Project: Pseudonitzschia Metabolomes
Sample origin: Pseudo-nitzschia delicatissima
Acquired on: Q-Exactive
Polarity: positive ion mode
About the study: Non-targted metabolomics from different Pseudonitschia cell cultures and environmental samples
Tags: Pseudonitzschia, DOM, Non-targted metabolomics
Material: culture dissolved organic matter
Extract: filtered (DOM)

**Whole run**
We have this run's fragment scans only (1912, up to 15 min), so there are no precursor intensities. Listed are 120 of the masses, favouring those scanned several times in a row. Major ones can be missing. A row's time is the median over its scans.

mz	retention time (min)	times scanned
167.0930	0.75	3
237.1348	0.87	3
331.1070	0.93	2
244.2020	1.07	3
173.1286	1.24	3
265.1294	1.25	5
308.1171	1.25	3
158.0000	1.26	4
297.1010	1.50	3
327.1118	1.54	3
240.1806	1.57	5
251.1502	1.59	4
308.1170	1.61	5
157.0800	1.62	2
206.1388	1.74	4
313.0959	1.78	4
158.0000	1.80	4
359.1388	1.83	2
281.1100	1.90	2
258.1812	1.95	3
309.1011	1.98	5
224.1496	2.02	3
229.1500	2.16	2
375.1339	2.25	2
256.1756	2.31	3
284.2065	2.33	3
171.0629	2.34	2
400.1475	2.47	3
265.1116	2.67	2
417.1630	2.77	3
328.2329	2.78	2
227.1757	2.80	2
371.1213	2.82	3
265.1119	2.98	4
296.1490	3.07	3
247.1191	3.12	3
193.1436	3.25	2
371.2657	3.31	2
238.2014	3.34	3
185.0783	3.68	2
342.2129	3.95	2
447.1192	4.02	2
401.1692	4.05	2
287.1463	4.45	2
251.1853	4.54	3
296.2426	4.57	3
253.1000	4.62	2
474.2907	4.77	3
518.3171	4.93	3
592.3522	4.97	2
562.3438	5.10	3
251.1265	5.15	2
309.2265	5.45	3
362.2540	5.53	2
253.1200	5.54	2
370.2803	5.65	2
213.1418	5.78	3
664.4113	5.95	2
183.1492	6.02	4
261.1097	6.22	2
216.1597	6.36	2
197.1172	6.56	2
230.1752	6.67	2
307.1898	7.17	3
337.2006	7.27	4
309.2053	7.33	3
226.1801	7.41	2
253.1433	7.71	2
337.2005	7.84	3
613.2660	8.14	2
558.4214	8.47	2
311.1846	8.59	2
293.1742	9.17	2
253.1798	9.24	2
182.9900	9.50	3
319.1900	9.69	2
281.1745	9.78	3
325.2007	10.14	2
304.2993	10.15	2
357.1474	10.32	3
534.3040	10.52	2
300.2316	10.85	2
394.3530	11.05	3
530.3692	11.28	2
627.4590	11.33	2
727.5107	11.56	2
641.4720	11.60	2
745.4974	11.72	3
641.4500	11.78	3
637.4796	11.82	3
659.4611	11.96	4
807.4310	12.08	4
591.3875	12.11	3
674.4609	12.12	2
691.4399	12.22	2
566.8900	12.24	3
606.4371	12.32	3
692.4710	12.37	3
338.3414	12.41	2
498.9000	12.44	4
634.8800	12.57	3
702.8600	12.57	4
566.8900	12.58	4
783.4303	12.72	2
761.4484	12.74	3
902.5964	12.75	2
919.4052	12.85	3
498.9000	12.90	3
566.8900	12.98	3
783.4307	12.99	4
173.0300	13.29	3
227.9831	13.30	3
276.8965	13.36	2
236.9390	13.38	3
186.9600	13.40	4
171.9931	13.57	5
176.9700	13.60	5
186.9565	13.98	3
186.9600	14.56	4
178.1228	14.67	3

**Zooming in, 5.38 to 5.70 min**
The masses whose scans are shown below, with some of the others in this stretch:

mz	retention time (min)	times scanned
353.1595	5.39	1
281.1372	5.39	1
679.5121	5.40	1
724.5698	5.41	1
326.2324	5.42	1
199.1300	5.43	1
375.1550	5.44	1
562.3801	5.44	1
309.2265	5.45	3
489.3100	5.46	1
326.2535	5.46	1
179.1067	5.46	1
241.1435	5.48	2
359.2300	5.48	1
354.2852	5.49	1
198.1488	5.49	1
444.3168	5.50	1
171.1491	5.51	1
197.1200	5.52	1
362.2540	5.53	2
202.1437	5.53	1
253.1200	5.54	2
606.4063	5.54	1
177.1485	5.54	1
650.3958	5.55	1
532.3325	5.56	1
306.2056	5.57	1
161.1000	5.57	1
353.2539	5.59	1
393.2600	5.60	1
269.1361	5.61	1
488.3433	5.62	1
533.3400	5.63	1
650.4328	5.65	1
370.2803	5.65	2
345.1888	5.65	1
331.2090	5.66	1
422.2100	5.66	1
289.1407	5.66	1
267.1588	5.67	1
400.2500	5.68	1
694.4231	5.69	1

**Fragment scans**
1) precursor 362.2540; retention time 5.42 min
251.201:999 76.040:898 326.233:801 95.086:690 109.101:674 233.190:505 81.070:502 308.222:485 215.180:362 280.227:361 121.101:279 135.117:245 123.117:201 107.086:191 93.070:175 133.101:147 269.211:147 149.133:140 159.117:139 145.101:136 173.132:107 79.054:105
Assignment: C18H36NO6+; most likely C18H35NO6 as [M+H]+. No structure assigned. Estimated probability 0.99. Likely class: Carboxylic acids and derivatives.
Ranked candidates for C18H35NO6 [M+H]+: 0.16 O=C(O)CNC(=O)CCCCCCCC(O)C(O)CCCCCCO (in silico); 0.84 other
Peak formulas, by exact mass: 326.233: C18H32NO4+; 308.222: C18H30NO3+; 280.227: C17H30NO2+; 269.211: C16H29O3+; 251.201: C16H27O2+; 233.190: C16H25O+; 215.180: C16H23+; 173.132: C13H17+; 159.117: C12H15+; 149.133: C11H17+; 145.101: C11H13+; 135.117: C10H15+; 133.101: C10H13+; 123.117: C9H15+; 121.101: C9H13+; 109.101: C8H13+; 107.086: C8H11+; 95.086: C7H11+; 93.070: C7H9+; 81.070: C6H9+; 79.054: C6H7+; 76.040: C2H6NO2+

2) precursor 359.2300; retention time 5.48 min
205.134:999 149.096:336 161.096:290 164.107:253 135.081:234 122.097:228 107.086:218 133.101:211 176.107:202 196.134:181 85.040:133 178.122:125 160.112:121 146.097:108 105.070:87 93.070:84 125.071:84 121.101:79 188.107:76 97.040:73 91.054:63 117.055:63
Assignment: Formula candidates: C16H31N4O5+, score 0.56; C19H32N2NaO3+, score 0.08. Top candidate: [M+H]+ of C16H30N4O5. Assuming C16H31N4O5+: assigned product ions: 196.134 C11H18NO2+, 188.107 C12H14NO+, 178.122 C11H16NO+, 176.107 C11H14NO+, 164.107 C10H14NO+, 161.096 C11H13O+, 160.112 C11H14N+, 149.096 C10H13O+, 146.097 C10H12N+, 135.081 C9H11O+, 133.101 C10H13+, 125.071 C6H9N2O+, 122.097 C8H12N+, 121.101 C9H13+, 117.055 C5H9O3+, 107.086 C8H11+, 105.070 C8H9+, 97.040 C4H5N2O+, 93.070 C7H9+, 91.054 C7H7+, 85.040 C3H5N2O+.

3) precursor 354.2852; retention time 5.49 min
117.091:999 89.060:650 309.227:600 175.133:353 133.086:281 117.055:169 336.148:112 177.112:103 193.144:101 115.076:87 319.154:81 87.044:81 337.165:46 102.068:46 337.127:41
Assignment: Tentative composition C17H40NO6+. Estimated probability 0.59.
Peak formulas, by exact mass: 309.227: C15H33O6+; 193.144: C9H21O4+; 177.112: C8H17O4+; 175.133: C9H19O3+; 133.086: C6H13O3+; 117.091: C6H13O2+; 117.055: C5H9O3+; 115.076: C6H11O2+; 89.060: C4H9O2+; 87.044: C4H7O2+

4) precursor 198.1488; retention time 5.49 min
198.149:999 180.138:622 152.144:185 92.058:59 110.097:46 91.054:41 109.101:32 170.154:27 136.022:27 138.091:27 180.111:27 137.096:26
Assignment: Composition C11H20NO2+; not identified further. Estimated probability 1.00.
Peak formulas, by exact mass: 198.149: C11H20NO2+ (precursor); 180.138: C11H18NO+; 170.154: C10H20NO+; 152.144: C10H18N+; 138.091: C8H12NO+; 137.096: C9H13O+; 110.097: C7H12N+; 109.101: C8H13+; 91.054: C7H7+

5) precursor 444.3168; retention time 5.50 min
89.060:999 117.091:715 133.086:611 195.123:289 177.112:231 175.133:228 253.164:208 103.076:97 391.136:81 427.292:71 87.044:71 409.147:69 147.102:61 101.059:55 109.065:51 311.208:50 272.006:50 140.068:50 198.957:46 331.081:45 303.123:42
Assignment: C20H46NO9+; most likely C20H42O9 as [M+NH4]+. No structure assigned. Estimated probability 0.98. Likely class: Organooxygen compounds.
Ranked candidates for C20H42O9 [M+NH4]+: 0.15 CC(CO)OCC(C)OCC(C)OCC(C)OCCOCCOCCOCCO (in silico); 0.04 CC(O)COC(C)COC(C)COC(C)COCCOCCOCCOCCO (in silico); 0.81 other
Peak formulas, by exact mass: 427.292: C20H43O9+; 311.208: C14H31O7+; 253.164: C11H25O6+; 195.123: C8H19O5+; 177.112: C8H17O4+; 175.133: C9H19O3+; 147.102: C7H15O3+; 133.086: C6H13O3+; 117.091: C6H13O2+; 109.065: C7H9O+; 103.076: C5H11O2+; 101.059: C5H9O2+; 89.060: C4H9O2+; 87.044: C4H7O2+

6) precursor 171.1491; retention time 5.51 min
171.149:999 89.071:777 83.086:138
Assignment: C9H19N2O+; most likely C9H18N2O as [M+H]+. No structure assigned. Estimated probability 0.93.
Ranked candidates for C9H18N2O [M+H]+: 0.08 2-amino-N-cyclohexylpropanamide, CC(N)C(=O)NC1CCCCC1; 0.04 2-(methylamino)-N-(1-methylcyclopentyl)acetamide, CNCC(=O)NC1(C)CCCC1; 0.04 1-Cyclohexyl-3-ethylurea, CCNC(=O)NC1CCCCC1; 0.84 other
Peak formulas, by exact mass: 171.149: C9H19N2O+ (precursor); 89.071: C3H9N2O+; 83.086: C6H11+

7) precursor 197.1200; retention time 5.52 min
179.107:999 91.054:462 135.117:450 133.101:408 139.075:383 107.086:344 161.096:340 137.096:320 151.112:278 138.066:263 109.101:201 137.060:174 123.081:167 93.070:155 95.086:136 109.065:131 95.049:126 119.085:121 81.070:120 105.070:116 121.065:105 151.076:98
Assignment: No confident match or formula.

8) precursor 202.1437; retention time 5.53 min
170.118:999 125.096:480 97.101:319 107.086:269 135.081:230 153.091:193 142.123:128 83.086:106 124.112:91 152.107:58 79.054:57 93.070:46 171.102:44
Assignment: Composition C10H20NO3+; not identified further. Estimated probability 1.00.
Peak formulas, by exact mass: 171.102: C9H15O3+; 170.118: C9H16NO2+; 153.091: C9H13O2+; 152.107: C9H14NO+; 142.123: C8H16NO+; 135.081: C9H11O+; 125.096: C8H13O+; 124.112: C8H14N+; 107.086: C8H11+; 97.101: C7H13+; 93.070: C7H9+; 83.086: C6H11+; 79.054: C6H7+

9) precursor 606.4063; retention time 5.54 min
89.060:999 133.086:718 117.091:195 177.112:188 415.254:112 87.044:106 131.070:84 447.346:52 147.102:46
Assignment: C27H60NO13+; most likely C27H56O13 as [M+NH4]+. No structure assigned. Estimated probability 0.98.
Peak formulas, by exact mass: 415.254: C18H39O10+; 177.112: C8H17O4+; 147.102: C7H15O3+; 133.086: C6H13O3+; 131.070: C6H11O3+; 117.091: C6H13O2+; 89.060: C4H9O2+; 87.044: C4H7O2+

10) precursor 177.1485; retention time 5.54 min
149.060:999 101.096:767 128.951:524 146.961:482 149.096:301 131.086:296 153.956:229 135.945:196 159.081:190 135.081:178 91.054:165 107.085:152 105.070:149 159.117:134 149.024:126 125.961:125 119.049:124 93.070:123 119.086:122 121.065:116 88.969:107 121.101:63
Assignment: Tentative composition C9H21O3+. This scan alone may not settle the call. Some main peaks are unassigned, so the spectrum may be mixed.

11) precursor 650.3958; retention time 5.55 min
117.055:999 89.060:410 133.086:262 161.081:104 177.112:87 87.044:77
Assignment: C28H60NO15+; most likely C28H56O15 as [M+NH4]+. No structure assigned. Estimated probability 0.96. Likely class: Carboxylic acids and derivatives.
Peak formulas, by exact mass: 177.112: C8H17O4+; 161.081: C7H13O4+; 133.086: C6H13O3+; 117.055: C5H9O3+; 89.060: C4H9O2+; 87.044: C4H7O2+

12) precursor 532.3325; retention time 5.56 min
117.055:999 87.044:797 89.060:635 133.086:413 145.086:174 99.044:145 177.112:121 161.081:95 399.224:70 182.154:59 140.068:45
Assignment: C23H50NO12+; most likely C23H46O12 as [M+NH4]+. No structure assigned. Estimated probability 0.95.
Peak formulas, by exact mass: 399.224: C17H35O10+; 182.154: C11H20NO+; 177.112: C8H17O4+; 161.081: C7H13O4+; 145.086: C7H13O3+; 133.086: C6H13O3+; 117.055: C5H9O3+; 99.044: C5H7O2+; 89.060: C4H9O2+; 87.044: C4H7O2+

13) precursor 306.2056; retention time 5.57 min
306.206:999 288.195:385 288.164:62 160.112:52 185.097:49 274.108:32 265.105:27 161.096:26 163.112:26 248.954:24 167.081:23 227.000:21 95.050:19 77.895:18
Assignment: C18H28NO3+; most likely C18H27NO3 as [M+H]+. No structure assigned. Estimated probability 0.83.
Ranked candidates for C18H27NO3 [M+H]+: 0.10 Preubetain E, CN1C(CCCCCC(=O)O)CC(O)C1Cc1ccccc1; 0.03 CCCCCC(O)C=CCNC(Cc1ccccc1)C(=O)O; 0.03 CC(CCC(=O)O)C1CCC2C3CCC(=O)NC3=CCC12C; 0.84 other
Peak formulas, by exact mass: 306.206: C18H28NO3+ (precursor); 288.195: C18H26NO2+; 163.112: C11H15O+; 161.096: C11H13O+; 160.112: C11H14N+; 95.050: C6H7O+

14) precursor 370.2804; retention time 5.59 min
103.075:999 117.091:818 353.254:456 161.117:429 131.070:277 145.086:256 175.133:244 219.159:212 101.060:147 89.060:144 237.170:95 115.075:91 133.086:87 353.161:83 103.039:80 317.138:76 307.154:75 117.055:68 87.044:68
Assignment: C17H40NO7+; most likely C17H36O7 as [M+NH4]+. No structure assigned. Estimated probability 0.94.
Ranked candidates for C17H36O7 [M+NH4]+: 0.07 CC(O)COC(C)COC(C)COC(C)COC(C)COCCO (in silico); 0.03 OCCCOCCCOCCCOCCCOCCOCCCO (in silico); 0.90 other
Peak formulas, by exact mass: 353.254: C17H37O7+; 237.170: C11H25O5+; 175.133: C9H19O3+; 161.117: C8H17O3+; 145.086: C7H13O3+; 133.086: C6H13O3+; 131.070: C6H11O3+; 117.091: C6H13O2+; 117.055: C5H9O3+; 115.075: C6H11O2+; 103.075: C5H11O2+; 103.039: C4H7O3+; 101.060: C5H9O2+; 89.060: C4H9O2+; 87.044: C4H7O2+

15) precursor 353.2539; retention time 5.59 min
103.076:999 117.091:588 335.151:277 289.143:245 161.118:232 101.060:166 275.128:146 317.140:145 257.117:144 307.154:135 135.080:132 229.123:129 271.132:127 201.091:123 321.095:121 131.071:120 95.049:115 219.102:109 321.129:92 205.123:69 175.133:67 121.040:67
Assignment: Elutes with scan 14, and together they fit one molecule, C17H36O7, as [M+NH4]+ there and [M+H]+ here. So this ion is probably C17H37O7+.
Peak formulas, by exact mass: 175.133: C9H19O3+; 161.118: C8H17O3+; 135.080: C9H11O+; 131.071: C6H11O3+; 117.091: C6H13O2+; 103.076: C5H11O2+; 101.060: C5H9O2+; 95.049: C6H7O+

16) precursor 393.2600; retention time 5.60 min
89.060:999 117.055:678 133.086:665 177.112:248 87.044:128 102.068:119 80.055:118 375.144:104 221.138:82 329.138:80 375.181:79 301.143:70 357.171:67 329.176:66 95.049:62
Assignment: Small ions: 133.086 C6H13O3+, 117.055 C5H9O3+, 95.049 C6H7O+, 89.060 C4H9O2+, 87.044 C4H7O2+. Formula candidates: C18H37N2O7+, score 0.15.

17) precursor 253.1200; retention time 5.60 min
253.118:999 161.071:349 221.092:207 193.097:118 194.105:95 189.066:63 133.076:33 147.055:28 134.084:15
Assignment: C12H17N2O4+; most likely C12H16N2O4 as [M+H]+. No structure assigned. Estimated probability 0.99.
Ranked candidates for C12H16N2O4 [M+H]+: 0.11 methyl 3-[5-(3-methoxy-3-oxopropyl)pyrazin-2-yl]propanoate, COC(=O)CCc1cnc(CCC(=O)OC)cn1; 0.89 other
Peak formulas, by exact mass: 253.118: C12H17N2O4+ (precursor); 221.092: C11H13N2O3+; 194.105: C10H14N2O2+•; 193.097: C10H13N2O2+; 189.066: C10H9N2O2+; 161.071: C9H9N2O+; 147.055: C8H7N2O+; 133.076: C8H9N2+

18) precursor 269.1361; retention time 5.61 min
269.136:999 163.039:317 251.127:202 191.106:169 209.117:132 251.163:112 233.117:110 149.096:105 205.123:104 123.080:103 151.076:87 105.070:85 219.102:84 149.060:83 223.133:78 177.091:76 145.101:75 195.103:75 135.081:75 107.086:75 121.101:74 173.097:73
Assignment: C12H22NaO5+; most likely C12H22O5 as [M+Na]+. No structure assigned. Another ion of the same compound would help confirm this. Estimated probability 0.80.
Peak formulas, by exact mass: 269.136: C12H22NaO5+ (precursor); 209.117: C12H17O3+; 195.103: C11H15O3+; 191.106: C12H15O2+; 177.091: C11H13O2+; 173.097: C12H13O+; 151.076: C9H11O2+; 149.096: C10H13O+; 149.060: C9H9O2+; 145.101: C11H13+; 135.081: C9H11O+; 123.080: C8H11O+; 121.101: C9H13+; 107.086: C8H11+; 105.070: C8H9+

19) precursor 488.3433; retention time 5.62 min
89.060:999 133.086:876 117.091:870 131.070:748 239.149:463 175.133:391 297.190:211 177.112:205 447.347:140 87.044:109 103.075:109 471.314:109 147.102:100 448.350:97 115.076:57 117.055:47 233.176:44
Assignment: C22H50NO10+; most likely C22H46O10 as [M+NH4]+. No structure assigned. Estimated probability 0.99. Likely class: Organooxygen compounds.
Ranked candidates for C22H46O10 [M+NH4]+: 0.16 CC(CO)OCC(C)OCC(C)OCC(C)OCCOCCOCCOCCOCCO (in silico); 0.03 CC(O)COC(C)COC(C)COC(C)COCCOCCOCCOCCOCCO (in silico); 0.81 other
Peak formulas, by exact mass: 297.190: C13H29O7+; 239.149: C10H23O6+; 177.112: C8H17O4+; 175.133: C9H19O3+; 147.102: C7H15O3+; 133.086: C6H13O3+; 131.070: C6H11O3+; 117.091: C6H13O2+; 117.055: C5H9O3+; 115.076: C6H11O2+; 103.075: C5H11O2+; 89.060: C4H9O2+; 87.044: C4H7O2+

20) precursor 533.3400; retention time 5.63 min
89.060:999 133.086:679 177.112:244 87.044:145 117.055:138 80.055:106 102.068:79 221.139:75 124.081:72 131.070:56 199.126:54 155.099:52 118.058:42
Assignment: Small ions: 133.086 C6H13O3+, 131.070 C6H11O3+, 117.055 C5H9O3+, 89.060 C4H9O2+, 87.044 C4H7O2+.

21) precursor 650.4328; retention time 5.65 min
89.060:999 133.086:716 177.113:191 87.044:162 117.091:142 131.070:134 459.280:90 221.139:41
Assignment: C29H64NO14+; most likely C29H60O14 as [M+NH4]+. No structure assigned. Estimated probability 0.91.
Peak formulas, by exact mass: 459.280: C20H43O11+; 221.139: C10H21O5+; 177.113: C8H17O4+; 133.086: C6H13O3+; 131.070: C6H11O3+; 117.091: C6H13O2+; 89.060: C4H9O2+; 87.044: C4H7O2+

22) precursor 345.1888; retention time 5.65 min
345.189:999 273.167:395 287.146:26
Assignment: C15H30NaO7+; most likely C15H30O7 as [M+Na]+. No structure assigned. Another ion of the same compound would help confirm this. Estimated probability 0.75.
Peak formulas, by exact mass: 345.189: C15H30NaO7+ (precursor); 287.146: C12H24NaO6+; 273.167: C12H26NaO5+

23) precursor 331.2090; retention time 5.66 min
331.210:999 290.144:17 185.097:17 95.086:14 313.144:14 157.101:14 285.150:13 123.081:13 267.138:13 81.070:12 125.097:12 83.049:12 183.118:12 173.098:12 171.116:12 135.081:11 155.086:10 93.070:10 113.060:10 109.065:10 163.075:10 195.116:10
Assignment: Tentative composition C15H32NaO6+. Another ion of the same compound would help confirm this.

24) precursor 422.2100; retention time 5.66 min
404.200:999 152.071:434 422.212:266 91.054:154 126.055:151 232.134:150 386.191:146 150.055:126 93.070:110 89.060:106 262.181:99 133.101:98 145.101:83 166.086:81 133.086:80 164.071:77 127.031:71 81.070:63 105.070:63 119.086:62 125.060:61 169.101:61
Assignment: Neutral losses: H2O to 404.200. Formula candidates: C29H28NO2+, score 0.64; C23H33ClNO4+, score 0.09; C21H32N3O4S+, score 0.08. Assuming C29H28NO2+: peaks explained: 404.200 C29H26NO+, 386.191 C29H24N+, 232.134 C14H18NO2+, 169.101 C13H13+, 166.086 C9H12NO2+, 164.071 C9H10NO2+, 152.071 C8H10NO2+, 150.055 C8H8NO2+, 145.101 C11H13+, 133.101 C10H13+, 126.055 C6H8NO2+, 125.060 C7H9O2+, 119.086 C9H11+, 105.070 C8H9+, 93.070 C7H9+, 91.054 C7H7+, 81.070 C6H9+.

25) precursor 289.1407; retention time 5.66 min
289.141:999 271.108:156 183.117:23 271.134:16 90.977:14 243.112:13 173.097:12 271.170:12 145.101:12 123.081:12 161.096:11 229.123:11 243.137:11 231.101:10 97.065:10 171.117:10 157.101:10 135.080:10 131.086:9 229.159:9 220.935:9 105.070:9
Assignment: Tentative composition C15H22NaO4+.

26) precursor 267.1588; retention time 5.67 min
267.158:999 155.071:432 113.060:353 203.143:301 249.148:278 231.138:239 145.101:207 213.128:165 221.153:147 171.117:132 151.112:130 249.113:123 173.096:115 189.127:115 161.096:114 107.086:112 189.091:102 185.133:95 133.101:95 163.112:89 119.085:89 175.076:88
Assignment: Composition C15H23O4+; not identified further. Estimated probability 1.00.
Peak formulas, by exact mass: 267.158: C15H23O4+ (precursor); 249.148: C15H21O3+; 231.138: C15H19O2+; 221.153: C14H21O2+; 213.128: C15H17O+; 203.143: C14H19O+; 189.127: C13H17O+; 189.091: C12H13O2+; 185.133: C14H17+; 173.096: C12H13O+; 171.117: C13H15+; 163.112: C11H15O+; 161.096: C11H13O+; 155.071: C8H11O3+; 151.112: C10H15O+; 145.101: C11H13+; 133.101: C10H13+; 119.085: C9H11+; 113.060: C6H9O2+; 107.086: C8H11+

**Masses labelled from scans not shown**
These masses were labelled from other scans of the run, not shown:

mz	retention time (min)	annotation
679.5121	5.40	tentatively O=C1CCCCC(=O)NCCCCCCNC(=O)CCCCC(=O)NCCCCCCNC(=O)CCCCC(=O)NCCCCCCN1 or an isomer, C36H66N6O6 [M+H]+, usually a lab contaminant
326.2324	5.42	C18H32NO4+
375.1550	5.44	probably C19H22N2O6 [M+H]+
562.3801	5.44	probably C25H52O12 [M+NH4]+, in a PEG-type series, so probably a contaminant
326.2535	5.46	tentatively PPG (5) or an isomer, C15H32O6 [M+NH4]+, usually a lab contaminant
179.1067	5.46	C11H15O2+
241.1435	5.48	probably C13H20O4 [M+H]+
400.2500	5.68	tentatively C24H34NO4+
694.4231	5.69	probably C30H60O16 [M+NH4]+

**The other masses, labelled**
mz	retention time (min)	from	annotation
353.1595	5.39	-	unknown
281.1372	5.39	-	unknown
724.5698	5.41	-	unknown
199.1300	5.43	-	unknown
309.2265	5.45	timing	probably [M+H]+ of the molecule that gives 326.2535 (tentatively PPG (5) or an isomer), usually a lab contaminant
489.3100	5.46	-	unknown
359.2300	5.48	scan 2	unknown
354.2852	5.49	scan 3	tentatively C17H40NO6+
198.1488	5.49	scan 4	C11H20NO2+
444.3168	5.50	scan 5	probably C20H42O9 [M+NH4]+, in a PEG-type series, so probably a contaminant
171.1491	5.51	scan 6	probably C9H18N2O [M+H]+
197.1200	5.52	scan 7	unknown
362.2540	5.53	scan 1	probably C18H35NO6 [M+H]+
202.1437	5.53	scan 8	C10H20NO3+
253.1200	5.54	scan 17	probably C12H16N2O4 [M+H]+
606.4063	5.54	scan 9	probably C27H56O13 [M+NH4]+, in a PEG-type series, so probably a contaminant
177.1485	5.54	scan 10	tentatively C9H21O3+ (the spectrum may be mixed)
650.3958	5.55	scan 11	probably C28H56O15 [M+NH4]+
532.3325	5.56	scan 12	probably C23H46O12 [M+NH4]+, in a PEG-type series, so probably a contaminant
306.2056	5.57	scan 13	probably C18H27NO3 [M+H]+
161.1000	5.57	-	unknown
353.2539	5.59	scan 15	probably C17H36O7 [M+H]+
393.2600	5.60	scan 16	unknown
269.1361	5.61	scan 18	probably C12H22O5 [M+Na]+
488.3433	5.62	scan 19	probably C22H46O10 [M+NH4]+, in a PEG-type series, so probably a contaminant
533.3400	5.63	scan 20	unknown
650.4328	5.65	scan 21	probably C29H60O14 [M+NH4]+, in a PEG-type series, so probably a contaminant
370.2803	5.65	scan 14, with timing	probably [M+NH4]+ of the molecule that gives 353.2539 (C17H36O7)
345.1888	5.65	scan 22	probably C15H30O7 [M+Na]+
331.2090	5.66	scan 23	tentatively C15H32NaO6+
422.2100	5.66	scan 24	unknown
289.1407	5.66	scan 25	tentatively C15H22NaO4+
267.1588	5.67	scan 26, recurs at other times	C15H23O4+ (perhaps background, or a peak's tail)

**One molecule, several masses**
- At 5.46 min, 2 masses probably come from one molecule, tentatively PPG (5) or an isomer (C15H32O6), usually a lab contaminant: 326.2535 [M+NH4]+ and 309.2265 [M+H]+.
- At 5.59 min, 2 masses probably come from one molecule, C17H36O7: 353.2539 [M+H]+ and 370.2803 [M+NH4]+.